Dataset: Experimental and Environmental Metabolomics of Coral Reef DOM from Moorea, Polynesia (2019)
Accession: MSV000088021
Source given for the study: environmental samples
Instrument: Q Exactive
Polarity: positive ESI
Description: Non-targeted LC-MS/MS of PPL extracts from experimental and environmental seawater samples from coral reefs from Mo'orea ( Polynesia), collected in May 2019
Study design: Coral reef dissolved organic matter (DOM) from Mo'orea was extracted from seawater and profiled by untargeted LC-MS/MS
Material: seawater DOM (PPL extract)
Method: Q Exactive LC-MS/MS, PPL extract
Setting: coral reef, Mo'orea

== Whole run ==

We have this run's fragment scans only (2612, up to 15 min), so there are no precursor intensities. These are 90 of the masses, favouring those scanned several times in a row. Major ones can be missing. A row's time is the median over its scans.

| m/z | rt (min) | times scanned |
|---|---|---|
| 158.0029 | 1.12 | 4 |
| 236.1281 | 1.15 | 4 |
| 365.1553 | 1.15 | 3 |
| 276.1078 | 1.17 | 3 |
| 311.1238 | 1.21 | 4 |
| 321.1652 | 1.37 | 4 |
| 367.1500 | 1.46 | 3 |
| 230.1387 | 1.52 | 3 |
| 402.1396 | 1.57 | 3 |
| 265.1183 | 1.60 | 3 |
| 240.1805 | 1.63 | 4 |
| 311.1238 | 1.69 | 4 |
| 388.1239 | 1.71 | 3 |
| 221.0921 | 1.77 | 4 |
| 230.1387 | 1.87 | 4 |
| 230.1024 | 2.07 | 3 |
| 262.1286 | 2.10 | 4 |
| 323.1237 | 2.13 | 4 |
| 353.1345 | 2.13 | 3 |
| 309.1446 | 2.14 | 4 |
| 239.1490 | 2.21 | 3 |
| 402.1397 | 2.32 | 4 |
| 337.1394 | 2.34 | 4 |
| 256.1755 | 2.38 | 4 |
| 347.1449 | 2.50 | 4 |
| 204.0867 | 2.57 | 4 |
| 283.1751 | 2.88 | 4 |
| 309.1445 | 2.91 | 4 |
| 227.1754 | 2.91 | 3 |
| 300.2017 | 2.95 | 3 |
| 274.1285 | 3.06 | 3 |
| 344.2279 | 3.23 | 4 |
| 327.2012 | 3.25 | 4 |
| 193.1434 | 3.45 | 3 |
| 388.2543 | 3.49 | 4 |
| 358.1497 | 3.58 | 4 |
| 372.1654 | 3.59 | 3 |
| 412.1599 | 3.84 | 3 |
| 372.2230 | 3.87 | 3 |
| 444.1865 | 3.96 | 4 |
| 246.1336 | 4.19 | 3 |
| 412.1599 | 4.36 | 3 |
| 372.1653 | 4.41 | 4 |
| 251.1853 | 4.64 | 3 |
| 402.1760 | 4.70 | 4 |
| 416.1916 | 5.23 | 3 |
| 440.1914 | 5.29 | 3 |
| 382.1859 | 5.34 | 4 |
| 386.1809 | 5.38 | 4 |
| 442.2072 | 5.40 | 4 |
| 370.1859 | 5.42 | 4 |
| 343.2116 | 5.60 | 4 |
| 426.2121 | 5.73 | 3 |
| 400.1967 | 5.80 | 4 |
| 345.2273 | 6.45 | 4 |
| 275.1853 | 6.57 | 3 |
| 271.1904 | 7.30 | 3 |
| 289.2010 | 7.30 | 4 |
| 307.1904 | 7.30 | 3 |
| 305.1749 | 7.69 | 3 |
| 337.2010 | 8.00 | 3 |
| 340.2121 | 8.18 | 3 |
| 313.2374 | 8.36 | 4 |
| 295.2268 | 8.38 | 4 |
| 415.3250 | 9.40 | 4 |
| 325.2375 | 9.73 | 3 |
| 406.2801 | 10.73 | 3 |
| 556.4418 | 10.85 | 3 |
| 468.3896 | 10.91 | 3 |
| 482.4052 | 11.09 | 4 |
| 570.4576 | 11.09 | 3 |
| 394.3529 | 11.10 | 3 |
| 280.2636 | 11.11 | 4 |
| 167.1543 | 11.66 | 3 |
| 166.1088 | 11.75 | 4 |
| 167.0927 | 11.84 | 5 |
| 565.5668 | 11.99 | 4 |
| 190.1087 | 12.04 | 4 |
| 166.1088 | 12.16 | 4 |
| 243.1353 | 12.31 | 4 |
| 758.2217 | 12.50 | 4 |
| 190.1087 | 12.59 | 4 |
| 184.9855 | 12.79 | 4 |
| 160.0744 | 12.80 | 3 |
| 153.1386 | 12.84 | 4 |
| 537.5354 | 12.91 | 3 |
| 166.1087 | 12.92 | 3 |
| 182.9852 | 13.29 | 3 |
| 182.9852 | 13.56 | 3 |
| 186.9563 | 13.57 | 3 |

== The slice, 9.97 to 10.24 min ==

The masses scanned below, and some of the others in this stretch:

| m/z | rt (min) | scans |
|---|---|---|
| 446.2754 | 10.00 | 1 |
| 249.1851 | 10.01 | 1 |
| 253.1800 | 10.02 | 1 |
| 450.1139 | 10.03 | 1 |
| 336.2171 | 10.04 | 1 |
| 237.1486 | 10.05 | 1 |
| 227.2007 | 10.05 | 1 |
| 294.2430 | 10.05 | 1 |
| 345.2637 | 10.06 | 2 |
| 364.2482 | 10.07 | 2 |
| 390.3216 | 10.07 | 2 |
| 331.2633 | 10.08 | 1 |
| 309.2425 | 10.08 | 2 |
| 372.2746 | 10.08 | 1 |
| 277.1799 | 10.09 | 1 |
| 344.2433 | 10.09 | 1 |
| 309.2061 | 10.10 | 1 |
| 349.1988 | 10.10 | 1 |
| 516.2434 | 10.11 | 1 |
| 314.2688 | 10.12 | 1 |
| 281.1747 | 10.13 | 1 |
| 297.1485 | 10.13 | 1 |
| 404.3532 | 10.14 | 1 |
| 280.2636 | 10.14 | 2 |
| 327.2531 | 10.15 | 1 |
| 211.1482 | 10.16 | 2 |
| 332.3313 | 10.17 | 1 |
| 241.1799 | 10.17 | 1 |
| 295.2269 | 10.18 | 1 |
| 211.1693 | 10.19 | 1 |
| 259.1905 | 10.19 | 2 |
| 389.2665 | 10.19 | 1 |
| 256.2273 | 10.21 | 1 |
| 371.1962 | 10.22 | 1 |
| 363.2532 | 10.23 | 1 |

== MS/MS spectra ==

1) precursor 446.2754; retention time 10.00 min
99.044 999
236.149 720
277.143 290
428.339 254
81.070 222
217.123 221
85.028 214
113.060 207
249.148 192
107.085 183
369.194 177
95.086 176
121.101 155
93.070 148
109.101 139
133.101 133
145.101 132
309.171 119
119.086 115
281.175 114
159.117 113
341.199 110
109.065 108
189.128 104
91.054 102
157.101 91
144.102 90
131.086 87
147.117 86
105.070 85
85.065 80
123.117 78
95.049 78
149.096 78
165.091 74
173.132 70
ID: Ion formula C22H40NO8+; adduct and structure open. This scan alone may not settle the call. (p = 0.96).
Peak formulas, by exact mass:
- m/z 341.199 C21H27NO3+•
- m/z 281.175 C16H25O4+
- m/z 236.149 C10H22NO5+
- m/z 217.123 C14H17O2+
- m/z 189.128 C13H17O+
- m/z 173.132 C13H17+
- m/z 165.091 C10H13O2+
- m/z 159.117 C12H15+
- m/z 157.101 C12H13+
- m/z 149.096 C10H13O+
- m/z 147.117 C11H15+
- m/z 145.101 C11H13+
- m/z 133.101 C10H13+
- m/z 131.086 C10H11+
- m/z 123.117 C9H15+
- m/z 121.101 C9H13+
- m/z 119.086 C9H11+
- m/z 113.060 C6H9O2+
- m/z 109.101 C8H13+
- m/z 109.065 C7H9O+
- m/z 107.085 C8H11+
- m/z 105.070 C8H9+
- m/z 99.044 C5H7O2+
- m/z 95.086 C7H11+
- m/z 95.049 C6H7O+
- m/z 93.070 C7H9+
- m/z 91.054 C7H7+
- m/z 85.065 C5H9O+
- m/z 85.028 C4H5O2+
- m/z 81.070 C6H9+

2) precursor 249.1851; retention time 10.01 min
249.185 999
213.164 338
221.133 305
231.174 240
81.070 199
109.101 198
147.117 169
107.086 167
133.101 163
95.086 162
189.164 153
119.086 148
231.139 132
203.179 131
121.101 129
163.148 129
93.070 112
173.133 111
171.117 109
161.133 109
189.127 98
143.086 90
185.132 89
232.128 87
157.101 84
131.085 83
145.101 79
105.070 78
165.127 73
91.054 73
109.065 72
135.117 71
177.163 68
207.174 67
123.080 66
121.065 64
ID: Ion formula C16H25O2+; adduct and structure open. (p = 1.00).
Peak formulas, by exact mass:
- m/z 249.185 C16H25O2+ precursor
- m/z 231.174 C16H23O+
- m/z 213.164 C16H21+
- m/z 207.174 C14H23O+
- m/z 203.179 C15H23+
- m/z 189.164 C14H21+
- m/z 189.127 C13H17O+
- m/z 185.132 C14H17+
- m/z 177.163 C13H21+
- m/z 173.133 C13H17+
- m/z 171.117 C13H15+
- m/z 165.127 C11H17O+
- m/z 163.148 C12H19+
- m/z 161.133 C12H17+
- m/z 147.117 C11H15+
- m/z 145.101 C11H13+
- m/z 135.117 C10H15+
- m/z 133.101 C10H13+
- m/z 131.085 C10H11+
- m/z 123.080 C8H11O+
- m/z 121.101 C9H13+
- m/z 121.065 C8H9O+
- m/z 119.086 C9H11+
- m/z 109.101 C8H13+
- m/z 109.065 C7H9O+
- m/z 107.086 C8H11+
- m/z 105.070 C8H9+
- m/z 95.086 C7H11+
- m/z 93.070 C7H9+
- m/z 91.054 C7H7+
- m/z 81.070 C6H9+

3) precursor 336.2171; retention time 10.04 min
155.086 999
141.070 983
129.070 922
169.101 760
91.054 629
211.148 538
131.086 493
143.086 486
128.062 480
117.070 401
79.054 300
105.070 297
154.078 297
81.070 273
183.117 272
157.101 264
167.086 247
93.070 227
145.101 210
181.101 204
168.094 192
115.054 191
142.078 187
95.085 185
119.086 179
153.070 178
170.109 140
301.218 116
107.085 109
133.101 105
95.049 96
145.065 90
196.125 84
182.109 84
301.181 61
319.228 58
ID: Ion formula C19H30NO4+; adduct and structure open. (p = 0.99).
Peak formulas, by exact mass:
- m/z 211.148 C16H19+
- m/z 183.117 C14H15+
- m/z 181.101 C14H13+
- m/z 170.109 C13H14+•
- m/z 169.101 C13H13+
- m/z 168.094 C13H12+•
- m/z 167.086 C13H11+
- m/z 157.101 C12H13+
- m/z 155.086 C12H11+
- m/z 154.078 C12H10+•
- m/z 153.070 C12H9+
- m/z 145.101 C11H13+
- m/z 145.065 C10H9O+
- m/z 143.086 C11H11+
- m/z 142.078 C11H10+•
- m/z 141.070 C11H9+
- m/z 133.101 C10H13+
- m/z 131.086 C10H11+
- m/z 129.070 C10H9+
- m/z 128.062 C10H8+•
- m/z 119.086 C9H11+
- m/z 117.070 C9H9+
- m/z 115.054 C9H7+
- m/z 107.085 C8H11+
- m/z 105.070 C8H9+
- m/z 95.085 C7H11+
- m/z 95.049 C6H7O+
- m/z 93.070 C7H9+
- m/z 91.054 C7H7+
- m/z 81.070 C6H9+
- m/z 79.054 C6H7+

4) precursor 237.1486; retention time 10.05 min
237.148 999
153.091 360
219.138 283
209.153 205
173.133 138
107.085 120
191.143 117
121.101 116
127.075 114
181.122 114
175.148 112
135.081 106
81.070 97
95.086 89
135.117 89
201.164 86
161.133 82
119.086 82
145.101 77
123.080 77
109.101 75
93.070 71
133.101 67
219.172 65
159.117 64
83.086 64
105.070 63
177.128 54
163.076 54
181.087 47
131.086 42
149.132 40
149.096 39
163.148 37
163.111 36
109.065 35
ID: Level 3: related to the [M+H]+ ion of Terrecyclic Acid, C=C1C(=O)CC2C3CCC(C(=O)O)C12CC3(C)C, with -C (-12.0000 Da). 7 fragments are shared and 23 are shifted. Formula C14H20O3, [M+H]+. The scaffold is a hypothesis.
Peak formulas, by exact mass:
- m/z 237.148 C14H21O3+ precursor
- m/z 219.138 C14H19O2+
- m/z 209.153 C13H21O2+
- m/z 191.143 C13H19O+
- m/z 181.087 C10H13O3+
- m/z 177.128 C12H17O+
- m/z 175.148 C13H19+
- m/z 173.133 C13H17+
- m/z 163.148 C12H19+
- m/z 163.111 C11H15O+
- m/z 163.076 C10H11O2+
- m/z 161.133 C12H17+
- m/z 159.117 C12H15+
- m/z 153.091 C9H13O2+
- m/z 149.132 C11H17+
- m/z 149.096 C10H13O+
- m/z 145.101 C11H13+
- m/z 135.117 C10H15+
- m/z 135.081 C9H11O+
- m/z 133.101 C10H13+
- m/z 131.086 C10H11+
- m/z 123.080 C8H11O+
- m/z 121.101 C9H13+
- m/z 119.086 C9H11+
- m/z 109.101 C8H13+
- m/z 109.065 C7H9O+
- m/z 107.085 C8H11+
- m/z 105.070 C8H9+
- m/z 95.086 C7H11+
- m/z 93.070 C7H9+
- m/z 83.086 C6H11+
- m/z 81.070 C6H9+

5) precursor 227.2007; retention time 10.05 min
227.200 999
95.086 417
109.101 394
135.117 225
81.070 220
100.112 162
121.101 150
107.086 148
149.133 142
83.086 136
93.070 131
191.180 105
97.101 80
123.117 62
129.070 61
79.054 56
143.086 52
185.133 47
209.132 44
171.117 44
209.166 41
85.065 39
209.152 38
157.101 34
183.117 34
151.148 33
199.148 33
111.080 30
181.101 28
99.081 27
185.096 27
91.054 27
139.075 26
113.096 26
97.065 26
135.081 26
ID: Ion C14H27O2+, likely [M+H]+ of C14H26O2; structure open. (p = 0.92).
Peak formulas, by exact mass:
- m/z 227.200 C14H27O2+ precursor
- m/z 191.180 C14H23+
- m/z 151.148 C11H19+
- m/z 149.133 C11H17+
- m/z 123.117 C9H15+
- m/z 121.101 C9H13+
- m/z 113.096 C7H13O+
- m/z 111.080 C7H11O+
- m/z 109.101 C8H13+
- m/z 107.086 C8H11+
- m/z 99.081 C6H11O+
- m/z 97.101 C7H13+
- m/z 97.065 C6H9O+
- m/z 95.086 C7H11+
- m/z 93.070 C7H9+
- m/z 91.054 C7H7+
- m/z 85.065 C5H9O+
- m/z 83.086 C6H11+
- m/z 81.070 C6H9+
- m/z 79.054 C6H7+

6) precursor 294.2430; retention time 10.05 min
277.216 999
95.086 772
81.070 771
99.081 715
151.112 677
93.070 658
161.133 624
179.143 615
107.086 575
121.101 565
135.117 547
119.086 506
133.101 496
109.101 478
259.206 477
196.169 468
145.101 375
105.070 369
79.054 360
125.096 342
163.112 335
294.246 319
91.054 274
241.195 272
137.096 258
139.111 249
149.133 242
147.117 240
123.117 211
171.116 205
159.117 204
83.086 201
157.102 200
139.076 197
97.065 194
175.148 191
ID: Ion formula C18H32NO2+; adduct and structure open. (p = 0.98).
Peak formulas, by exact mass:
- m/z 294.246 C18H32NO2+ precursor
- m/z 277.216 C18H29O2+
- m/z 259.206 C18H27O+
- m/z 241.195 C18H25+
- m/z 196.169 C12H22NO+
- m/z 179.143 C12H19O+
- m/z 175.148 C13H19+
- m/z 163.112 C11H15O+
- m/z 161.133 C12H17+
- m/z 159.117 C12H15+
- m/z 157.102 C12H13+
- m/z 151.112 C10H15O+
- m/z 149.133 C11H17+
- m/z 147.117 C11H15+
- m/z 145.101 C11H13+
- m/z 139.111 C9H15O+
- m/z 139.076 C8H11O2+
- m/z 137.096 C9H13O+
- m/z 135.117 C10H15+
- m/z 133.101 C10H13+
- m/z 125.096 C8H13O+
- m/z 123.117 C9H15+
- m/z 121.101 C9H13+
- m/z 119.086 C9H11+
- m/z 109.101 C8H13+
- m/z 107.086 C8H11+
- m/z 105.070 C8H9+
- m/z 99.081 C6H11O+
- m/z 97.065 C6H9O+
- m/z 95.086 C7H11+
- m/z 93.070 C7H9+
- m/z 91.054 C7H7+
- m/z 83.086 C6H11+
- m/z 81.070 C6H9+
- m/z 79.054 C6H7+

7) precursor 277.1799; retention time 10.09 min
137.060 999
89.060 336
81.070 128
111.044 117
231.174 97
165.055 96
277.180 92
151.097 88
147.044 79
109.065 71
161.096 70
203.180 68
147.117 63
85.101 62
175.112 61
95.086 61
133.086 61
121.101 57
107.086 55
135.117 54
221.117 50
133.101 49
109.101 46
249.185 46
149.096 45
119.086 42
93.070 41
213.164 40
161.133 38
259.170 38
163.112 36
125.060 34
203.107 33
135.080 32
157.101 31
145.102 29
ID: Ion formula C17H25O3+; adduct and structure open. (p = 1.00).
Peak formulas, by exact mass:
- m/z 277.180 C17H25O3+ precursor
- m/z 249.185 C16H25O2+
- m/z 231.174 C16H23O+
- m/z 221.117 C13H17O3+
- m/z 203.180 C15H23+
- m/z 175.112 C12H15O+
- m/z 165.055 C9H9O3+
- m/z 161.096 C11H13O+
- m/z 149.096 C10H13O+
- m/z 147.117 C11H15+
- m/z 147.044 C9H7O2+
- m/z 137.060 C8H9O2+
- m/z 135.117 C10H15+
- m/z 133.101 C10H13+
- m/z 121.101 C9H13+
- m/z 119.086 C9H11+
- m/z 111.044 C6H7O2+
- m/z 109.101 C8H13+
- m/z 109.065 C7H9O+
- m/z 107.086 C8H11+
- m/z 95.086 C7H11+
- m/z 93.070 C7H9+
- m/z 85.101 C6H13+
- m/z 81.070 C6H9+

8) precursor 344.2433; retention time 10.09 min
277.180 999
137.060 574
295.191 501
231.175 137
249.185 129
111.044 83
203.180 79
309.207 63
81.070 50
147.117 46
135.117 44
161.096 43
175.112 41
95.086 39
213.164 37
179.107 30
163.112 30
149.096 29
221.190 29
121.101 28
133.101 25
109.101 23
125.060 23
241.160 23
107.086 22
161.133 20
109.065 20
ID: Ion C18H34NO5+, likely [M+NH4]+ of C18H30O5; structure open. (p = 0.99).
Peak formulas, by exact mass:
- m/z 295.191 C17H27O4+
- m/z 277.180 C17H25O3+
- m/z 249.185 C16H25O2+
- m/z 231.175 C16H23O+
- m/z 203.180 C15H23+
- m/z 175.112 C12H15O+
- m/z 161.096 C11H13O+
- m/z 147.117 C11H15+
- m/z 137.060 C8H9O2+
- m/z 135.117 C10H15+
- m/z 111.044 C6H7O2+
- m/z 81.070 C6H9+
Ranked candidates for C18H30O5 [M+NH4]+:
- 11-(2-methoxy-3,4-dimethyl-5-oxofuran-2-yl)undecanoic acid, COC1(CCCCCCCCCCC(=O)O)OC(=O)C(C)=C1C, p=21%
- COC(=O)CCCCCCCCCCC1(O)OC(=O)C(C)=C1C, p=5%
- methyl 13-oxo-13-(2-oxooxolan-3-yl)tridecanoate, COC(=O)CCCCCCCCCCCC(=O)C1CCOC1=O, p=4%
- something else, p=70%

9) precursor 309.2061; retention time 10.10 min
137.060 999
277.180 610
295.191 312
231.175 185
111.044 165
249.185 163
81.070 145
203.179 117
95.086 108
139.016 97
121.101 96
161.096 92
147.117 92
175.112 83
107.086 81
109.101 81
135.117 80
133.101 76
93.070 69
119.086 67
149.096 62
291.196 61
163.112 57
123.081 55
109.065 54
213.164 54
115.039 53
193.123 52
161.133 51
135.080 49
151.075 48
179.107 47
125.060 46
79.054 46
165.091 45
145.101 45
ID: Elutes with scan 8, and together they fit one molecule, C18H30O5, as [M+NH4]+ there and [M+H-H2O]+ here. That would make the ion C18H29O4+.
Peak formulas, by exact mass:
- m/z 295.191 C17H27O4+
- m/z 291.196 C18H27O3+
- m/z 277.180 C17H25O3+
- m/z 249.185 C16H25O2+
- m/z 231.175 C16H23O+
- m/z 213.164 C16H21+
- m/z 203.179 C15H23+
- m/z 193.123 C12H17O2+
- m/z 179.107 C11H15O2+
- m/z 175.112 C12H15O+
- m/z 165.091 C10H13O2+
- m/z 163.112 C11H15O+
- m/z 161.133 C12H17+
- m/z 161.096 C11H13O+
- m/z 151.075 C9H11O2+
- m/z 149.096 C10H13O+
- m/z 147.117 C11H15+
- m/z 145.101 C11H13+
- m/z 137.060 C8H9O2+
- m/z 135.117 C10H15+
- m/z 135.080 C9H11O+
- m/z 133.101 C10H13+
- m/z 125.060 C7H9O2+
- m/z 123.081 C8H11O+
- m/z 121.101 C9H13+
- m/z 119.086 C9H11+
- m/z 115.039 C5H7O3+
- m/z 111.044 C6H7O2+
- m/z 109.101 C8H13+
- m/z 109.065 C7H9O+
- m/z 107.086 C8H11+
- m/z 95.086 C7H11+
- m/z 93.070 C7H9+
- m/z 81.070 C6H9+
- m/z 79.054 C6H7+

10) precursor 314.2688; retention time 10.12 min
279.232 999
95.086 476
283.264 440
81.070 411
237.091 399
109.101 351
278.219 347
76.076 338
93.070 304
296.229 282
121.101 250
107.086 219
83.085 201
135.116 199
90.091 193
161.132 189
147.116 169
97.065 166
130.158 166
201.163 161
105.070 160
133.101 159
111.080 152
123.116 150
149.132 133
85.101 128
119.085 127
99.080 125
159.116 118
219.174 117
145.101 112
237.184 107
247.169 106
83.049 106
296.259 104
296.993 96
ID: Ion formula C18H36NO3+; adduct and structure open. (p = 0.95).
Peak formulas, by exact mass:
- m/z 296.259 C18H34NO2+
- m/z 279.232 C18H31O2+
- m/z 237.184 C15H25O2+
- m/z 219.174 C15H23O+
- m/z 201.163 C15H21+
- m/z 161.132 C12H17+
- m/z 159.116 C12H15+
- m/z 149.132 C11H17+
- m/z 147.116 C11H15+
- m/z 145.101 C11H13+
- m/z 135.116 C10H15+
- m/z 133.101 C10H13+
- m/z 130.158 C8H20N+
- m/z 123.116 C9H15+
- m/z 121.101 C9H13+
- m/z 119.085 C9H11+
- m/z 111.080 C7H11O+
- m/z 109.101 C8H13+
- m/z 107.086 C8H11+
- m/z 105.070 C8H9+
- m/z 99.080 C6H11O+
- m/z 97.065 C6H9O+
- m/z 95.086 C7H11+
- m/z 93.070 C7H9+
- m/z 90.091 C4H12NO+
- m/z 85.101 C6H13+
- m/z 83.085 C6H11+
- m/z 83.049 C5H7O+
- m/z 81.070 C6H9+
- m/z 76.076 C3H10NO+

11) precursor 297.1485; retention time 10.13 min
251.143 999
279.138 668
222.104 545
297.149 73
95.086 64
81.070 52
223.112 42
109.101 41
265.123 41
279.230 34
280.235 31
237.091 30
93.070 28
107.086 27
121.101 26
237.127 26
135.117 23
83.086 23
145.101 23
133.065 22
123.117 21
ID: Ion formula C19H21O3+; adduct and structure open. (p = 1.00).
Peak formulas, by exact mass:
- m/z 297.149 C19H21O3+ precursor
- m/z 279.138 C19H19O2+
- m/z 265.123 C18H17O2+
- m/z 251.143 C18H19O+
- m/z 223.112 C16H15O+
- m/z 222.104 C16H14O+•
- m/z 109.101 C8H13+
- m/z 95.086 C7H11+
- m/z 81.070 C6H9+

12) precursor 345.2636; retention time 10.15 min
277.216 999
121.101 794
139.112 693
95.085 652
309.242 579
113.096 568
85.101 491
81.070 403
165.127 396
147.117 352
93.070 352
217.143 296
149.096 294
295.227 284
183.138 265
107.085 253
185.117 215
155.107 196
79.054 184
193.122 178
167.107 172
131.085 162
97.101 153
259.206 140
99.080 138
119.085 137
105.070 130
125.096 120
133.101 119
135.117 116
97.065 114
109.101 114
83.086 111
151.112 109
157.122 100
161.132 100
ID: Tentatively the lipid FA 18:1;O3 methyl ester (C19H36O5, [M+H]+). (p = 0.54).
Peak formulas, by exact mass:
- m/z 309.242 C19H33O3+
- m/z 295.227 C18H31O3+
- m/z 277.216 C18H29O2+
- m/z 259.206 C18H27O+
- m/z 217.143 C11H21O4+
- m/z 185.117 C10H17O3+
- m/z 183.138 C11H19O2+
- m/z 167.107 C10H15O2+
- m/z 165.127 C11H17O+
- m/z 161.132 C12H17+
- m/z 157.122 C9H17O2+
- m/z 155.107 C9H15O2+
- m/z 151.112 C10H15O+
- m/z 149.096 C10H13O+
- m/z 147.117 C11H15+
- m/z 139.112 C9H15O+
- m/z 135.117 C10H15+
- m/z 133.101 C10H13+
- m/z 131.085 C10H11+
- m/z 125.096 C8H13O+
- m/z 121.101 C9H13+
- m/z 119.085 C9H11+
- m/z 113.096 C7H13O+
- m/z 109.101 C8H13+
- m/z 107.085 C8H11+
- m/z 105.070 C8H9+
- m/z 99.080 C6H11O+
- m/z 97.101 C7H13+
- m/z 97.065 C6H9O+
- m/z 95.085 C7H11+
- m/z 93.070 C7H9+
- m/z 85.101 C6H13+
- m/z 83.086 C6H11+
- m/z 81.070 C6H9+
- m/z 79.054 C6H7+

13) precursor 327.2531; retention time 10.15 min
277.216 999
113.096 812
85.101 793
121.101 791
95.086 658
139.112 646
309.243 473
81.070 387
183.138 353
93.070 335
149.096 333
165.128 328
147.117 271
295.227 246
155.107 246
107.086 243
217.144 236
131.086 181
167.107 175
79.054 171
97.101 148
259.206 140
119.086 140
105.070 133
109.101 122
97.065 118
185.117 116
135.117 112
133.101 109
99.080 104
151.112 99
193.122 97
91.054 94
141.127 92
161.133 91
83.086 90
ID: Ion formula C19H35O4+; adduct and structure open. (p = 1.00).
Peak formulas, by exact mass:
- m/z 309.243 C19H33O3+
- m/z 295.227 C18H31O3+
- m/z 277.216 C18H29O2+
- m/z 259.206 C18H27O+
- m/z 217.144 C11H21O4+
- m/z 185.117 C10H17O3+
- m/z 183.138 C11H19O2+
- m/z 167.107 C10H15O2+
- m/z 165.128 C11H17O+
- m/z 161.133 C12H17+
- m/z 155.107 C9H15O2+
- m/z 151.112 C10H15O+
- m/z 149.096 C10H13O+
- m/z 147.117 C11H15+
- m/z 141.127 C9H17O+
- m/z 139.112 C9H15O+
- m/z 135.117 C10H15+
- m/z 133.101 C10H13+
- m/z 131.086 C10H11+
- m/z 121.101 C9H13+
- m/z 119.086 C9H11+
- m/z 113.096 C7H13O+
- m/z 109.101 C8H13+
- m/z 107.086 C8H11+
- m/z 105.070 C8H9+
- m/z 99.080 C6H11O+
- m/z 97.101 C7H13+
- m/z 97.065 C6H9O+
- m/z 95.086 C7H11+
- m/z 93.070 C7H9+
- m/z 91.054 C7H7+
- m/z 85.101 C6H13+
- m/z 83.086 C6H11+
- m/z 81.070 C6H9+
- m/z 79.054 C6H7+

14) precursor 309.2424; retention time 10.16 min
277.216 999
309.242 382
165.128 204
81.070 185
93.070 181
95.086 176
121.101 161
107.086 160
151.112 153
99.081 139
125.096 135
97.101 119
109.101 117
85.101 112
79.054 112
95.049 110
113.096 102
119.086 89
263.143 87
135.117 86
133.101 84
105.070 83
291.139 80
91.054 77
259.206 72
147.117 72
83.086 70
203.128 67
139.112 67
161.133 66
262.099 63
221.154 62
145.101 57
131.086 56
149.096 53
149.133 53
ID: Comes out with scan 12, and the two masses fit one molecule, C19H36O5, as [M+H]+ there and [M+H-2H2O]+ here. The ion is then C19H33O3+.
Peak formulas, by exact mass:
- m/z 309.242 C19H33O3+ precursor
- m/z 277.216 C18H29O2+
- m/z 259.206 C18H27O+
- m/z 221.154 C14H21O2+
- m/z 165.128 C11H17O+
- m/z 161.133 C12H17+
- m/z 151.112 C10H15O+
- m/z 149.133 C11H17+
- m/z 149.096 C10H13O+
- m/z 147.117 C11H15+
- m/z 145.101 C11H13+
- m/z 139.112 C9H15O+
- m/z 135.117 C10H15+
- m/z 133.101 C10H13+
- m/z 131.086 C10H11+
- m/z 125.096 C8H13O+
- m/z 121.101 C9H13+
- m/z 119.086 C9H11+
- m/z 113.096 C7H13O+
- m/z 109.101 C8H13+
- m/z 107.086 C8H11+
- m/z 105.070 C8H9+
- m/z 99.081 C6H11O+
- m/z 97.101 C7H13+
- m/z 95.086 C7H11+
- m/z 95.049 C6H7O+
- m/z 93.070 C7H9+
- m/z 91.054 C7H7+
- m/z 85.101 C6H13+
- m/z 83.086 C6H11+
- m/z 81.070 C6H9+
- m/z 79.054 C6H7+

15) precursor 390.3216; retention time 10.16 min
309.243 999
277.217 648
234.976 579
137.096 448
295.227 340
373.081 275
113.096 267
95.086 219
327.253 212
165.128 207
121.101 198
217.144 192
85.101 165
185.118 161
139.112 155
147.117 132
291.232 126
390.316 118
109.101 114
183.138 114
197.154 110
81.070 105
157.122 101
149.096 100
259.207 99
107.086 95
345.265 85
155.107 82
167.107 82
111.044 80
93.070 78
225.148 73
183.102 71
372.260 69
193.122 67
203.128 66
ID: Tentative composition C21H44NO5+. (p = 0.64).
Peak formulas, by exact mass:
- m/z 345.265 C19H37O5+
- m/z 327.253 C19H35O4+
- m/z 309.243 C19H33O3+
- m/z 295.227 C18H31O3+
- m/z 291.232 C19H31O2+
- m/z 277.217 C18H29O2+
- m/z 259.207 C18H27O+
- m/z 217.144 C11H21O4+
- m/z 203.128 C10H19O4+
- m/z 197.154 C12H21O2+
- m/z 193.122 C12H17O2+
- m/z 185.118 C10H17O3+
- m/z 183.138 C11H19O2+
- m/z 183.102 C10H15O3+
- m/z 167.107 C10H15O2+
- m/z 165.128 C11H17O+
- m/z 157.122 C9H17O2+
- m/z 155.107 C9H15O2+
- m/z 149.096 C10H13O+
- m/z 147.117 C11H15+
- m/z 139.112 C9H15O+
- m/z 137.096 C9H13O+
- m/z 121.101 C9H13+
- m/z 113.096 C7H13O+
- m/z 111.044 C6H7O2+
- m/z 109.101 C8H13+
- m/z 107.086 C8H11+
- m/z 95.086 C7H11+
- m/z 93.070 C7H9+
- m/z 85.101 C6H13+
- m/z 81.070 C6H9+

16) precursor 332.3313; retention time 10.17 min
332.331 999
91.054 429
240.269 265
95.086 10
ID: Ion formula C23H42N+; adduct and structure open. (p = 1.00). Likely class: Benzene and substituted derivatives.
Peak formulas, by exact mass:
- m/z 332.331 C23H42N+ precursor
- m/z 240.269 C16H34N+
- m/z 91.054 C7H7+

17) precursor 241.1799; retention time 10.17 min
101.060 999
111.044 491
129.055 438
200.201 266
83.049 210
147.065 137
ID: Tentatively dibutyladipate, CCCCOC(=O)CCCCC(=O)OCCCC (C14H26O4, [M+H-H2O]+). (p = 0.52).
Peak formulas, by exact mass:
- m/z 129.055 C6H9O3+
- m/z 111.044 C6H7O2+
- m/z 101.060 C5H9O2+
- m/z 83.049 C5H7O+
Ranked candidates for C14H26O4 [M+H-H2O]+:
- dibutyladipate, CCCCOC(=O)CCCCC(=O)OCCCC, p=52%
- Diisobutyl adipate, CC(C)COC(=O)CCCCC(=O)OCC(C)C, p=10%
- 6-octoxy-6-oxohexanoic acid, CCCCCCCCOC(=O)CCCCC(=O)O, p=5%
- Mono(2-ethylhexyl) adipate, CCCCC(CC)COC(=O)CCCCC(=O)O, p=5%
- something else, p=28%

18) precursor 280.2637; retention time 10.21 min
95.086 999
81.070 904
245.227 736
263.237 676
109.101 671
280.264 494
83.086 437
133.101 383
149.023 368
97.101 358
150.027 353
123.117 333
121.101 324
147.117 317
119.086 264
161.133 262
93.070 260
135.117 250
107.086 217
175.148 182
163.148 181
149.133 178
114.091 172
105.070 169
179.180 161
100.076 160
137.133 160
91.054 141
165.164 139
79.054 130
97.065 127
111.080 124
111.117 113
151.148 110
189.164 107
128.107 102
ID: Ion formula C18H34NO+; adduct and structure open. (p = 0.99).
Peak formulas, by exact mass:
- m/z 280.264 C18H34NO+ precursor
- m/z 263.237 C18H31O+
- m/z 245.227 C18H29+
- m/z 179.180 C13H23+
- m/z 165.164 C12H21+
- m/z 163.148 C12H19+
- m/z 151.148 C11H19+
- m/z 149.133 C11H17+
- m/z 147.117 C11H15+
- m/z 137.133 C10H17+
- m/z 135.117 C10H15+
- m/z 133.101 C10H13+
- m/z 128.107 C7H14NO+
- m/z 123.117 C9H15+
- m/z 121.101 C9H13+
- m/z 119.086 C9H11+
- m/z 114.091 C6H12NO+
- m/z 111.117 C8H15+
- m/z 111.080 C7H11O+
- m/z 109.101 C8H13+
- m/z 107.086 C8H11+
- m/z 105.070 C8H9+
- m/z 100.076 C5H10NO+
- m/z 97.101 C7H13+
- m/z 97.065 C6H9O+
- m/z 95.086 C7H11+
- m/z 93.070 C7H9+
- m/z 91.054 C7H7+
- m/z 83.086 C6H11+
- m/z 81.070 C6H9+
- m/z 79.054 C6H7+

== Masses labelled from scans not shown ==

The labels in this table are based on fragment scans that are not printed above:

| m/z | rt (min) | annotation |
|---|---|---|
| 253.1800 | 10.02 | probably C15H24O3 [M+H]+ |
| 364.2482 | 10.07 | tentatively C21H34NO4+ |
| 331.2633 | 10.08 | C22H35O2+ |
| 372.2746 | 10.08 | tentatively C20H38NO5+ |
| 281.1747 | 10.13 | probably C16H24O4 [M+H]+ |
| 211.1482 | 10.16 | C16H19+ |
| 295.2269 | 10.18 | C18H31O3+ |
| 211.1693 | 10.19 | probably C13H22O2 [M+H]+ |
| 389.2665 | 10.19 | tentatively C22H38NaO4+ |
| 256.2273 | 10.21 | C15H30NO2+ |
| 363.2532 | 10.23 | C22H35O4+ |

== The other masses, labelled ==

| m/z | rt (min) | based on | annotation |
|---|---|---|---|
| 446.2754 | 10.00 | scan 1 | probably C22H40NO8+ |
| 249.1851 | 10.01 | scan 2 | C16H25O2+ |
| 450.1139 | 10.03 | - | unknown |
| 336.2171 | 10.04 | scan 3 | C19H30NO4+ |
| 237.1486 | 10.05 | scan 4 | probably C14H20O3 [M+H]+ |
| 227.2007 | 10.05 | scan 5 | probably C14H26O2 [M+H]+ |
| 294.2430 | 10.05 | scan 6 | C18H32NO2+ |
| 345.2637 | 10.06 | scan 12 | tentatively FA 18:1;O3 methyl ester, C19H36O5 [M+H]+ |
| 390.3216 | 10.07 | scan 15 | tentatively C21H44NO5+ |
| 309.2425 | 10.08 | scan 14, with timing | probably [M+H-2H2O]+ of the molecule that gives 345.2637 (tentatively FA 18:1;O3 methyl ester) |
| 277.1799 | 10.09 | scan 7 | C17H25O3+ |
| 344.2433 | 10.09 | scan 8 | probably C18H30O5 [M+NH4]+ |
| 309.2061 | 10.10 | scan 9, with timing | probably [M+H-H2O]+ of the molecule that gives 344.2433 (C18H30O5) |
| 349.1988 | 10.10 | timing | probably [M+Na]+ of the molecule that gives 344.2433 (C18H30O5) |
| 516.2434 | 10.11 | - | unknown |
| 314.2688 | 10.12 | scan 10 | C18H36NO3+ |
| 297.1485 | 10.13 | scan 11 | C19H21O3+ |
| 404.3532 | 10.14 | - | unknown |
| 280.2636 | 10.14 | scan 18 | C18H34NO+ |
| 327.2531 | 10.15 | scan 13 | C19H35O4+ |
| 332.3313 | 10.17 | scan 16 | C23H42N+ |
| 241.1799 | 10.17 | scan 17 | tentatively dibutyladipate, C14H26O4 [M+H-H2O]+, usually a lab contaminant |
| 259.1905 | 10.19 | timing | probably [M+H]+ of the molecule that gives 241.1799 (tentatively dibutyladipate), usually a lab contaminant |
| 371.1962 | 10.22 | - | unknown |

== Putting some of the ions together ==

- At 10.06 min, 2 masses probably come from one molecule, tentatively FA 18:1;O3 methyl ester (C19H36O5): 345.2637 [M+H]+ and 309.2425 [M+H-2H2O]+.
- At 10.09 min, 3 masses probably come from one molecule, C18H30O5: 344.2433 [M+NH4]+, 349.1988 [M+Na]+ and 309.2061 [M+H-H2O]+.
- At 10.17 min, 2 masses probably come from one molecule, tentatively dibutyladipate (C14H26O4), usually a lab contaminant: 241.1799 [M+H-H2O]+ and 259.1905 [M+H]+.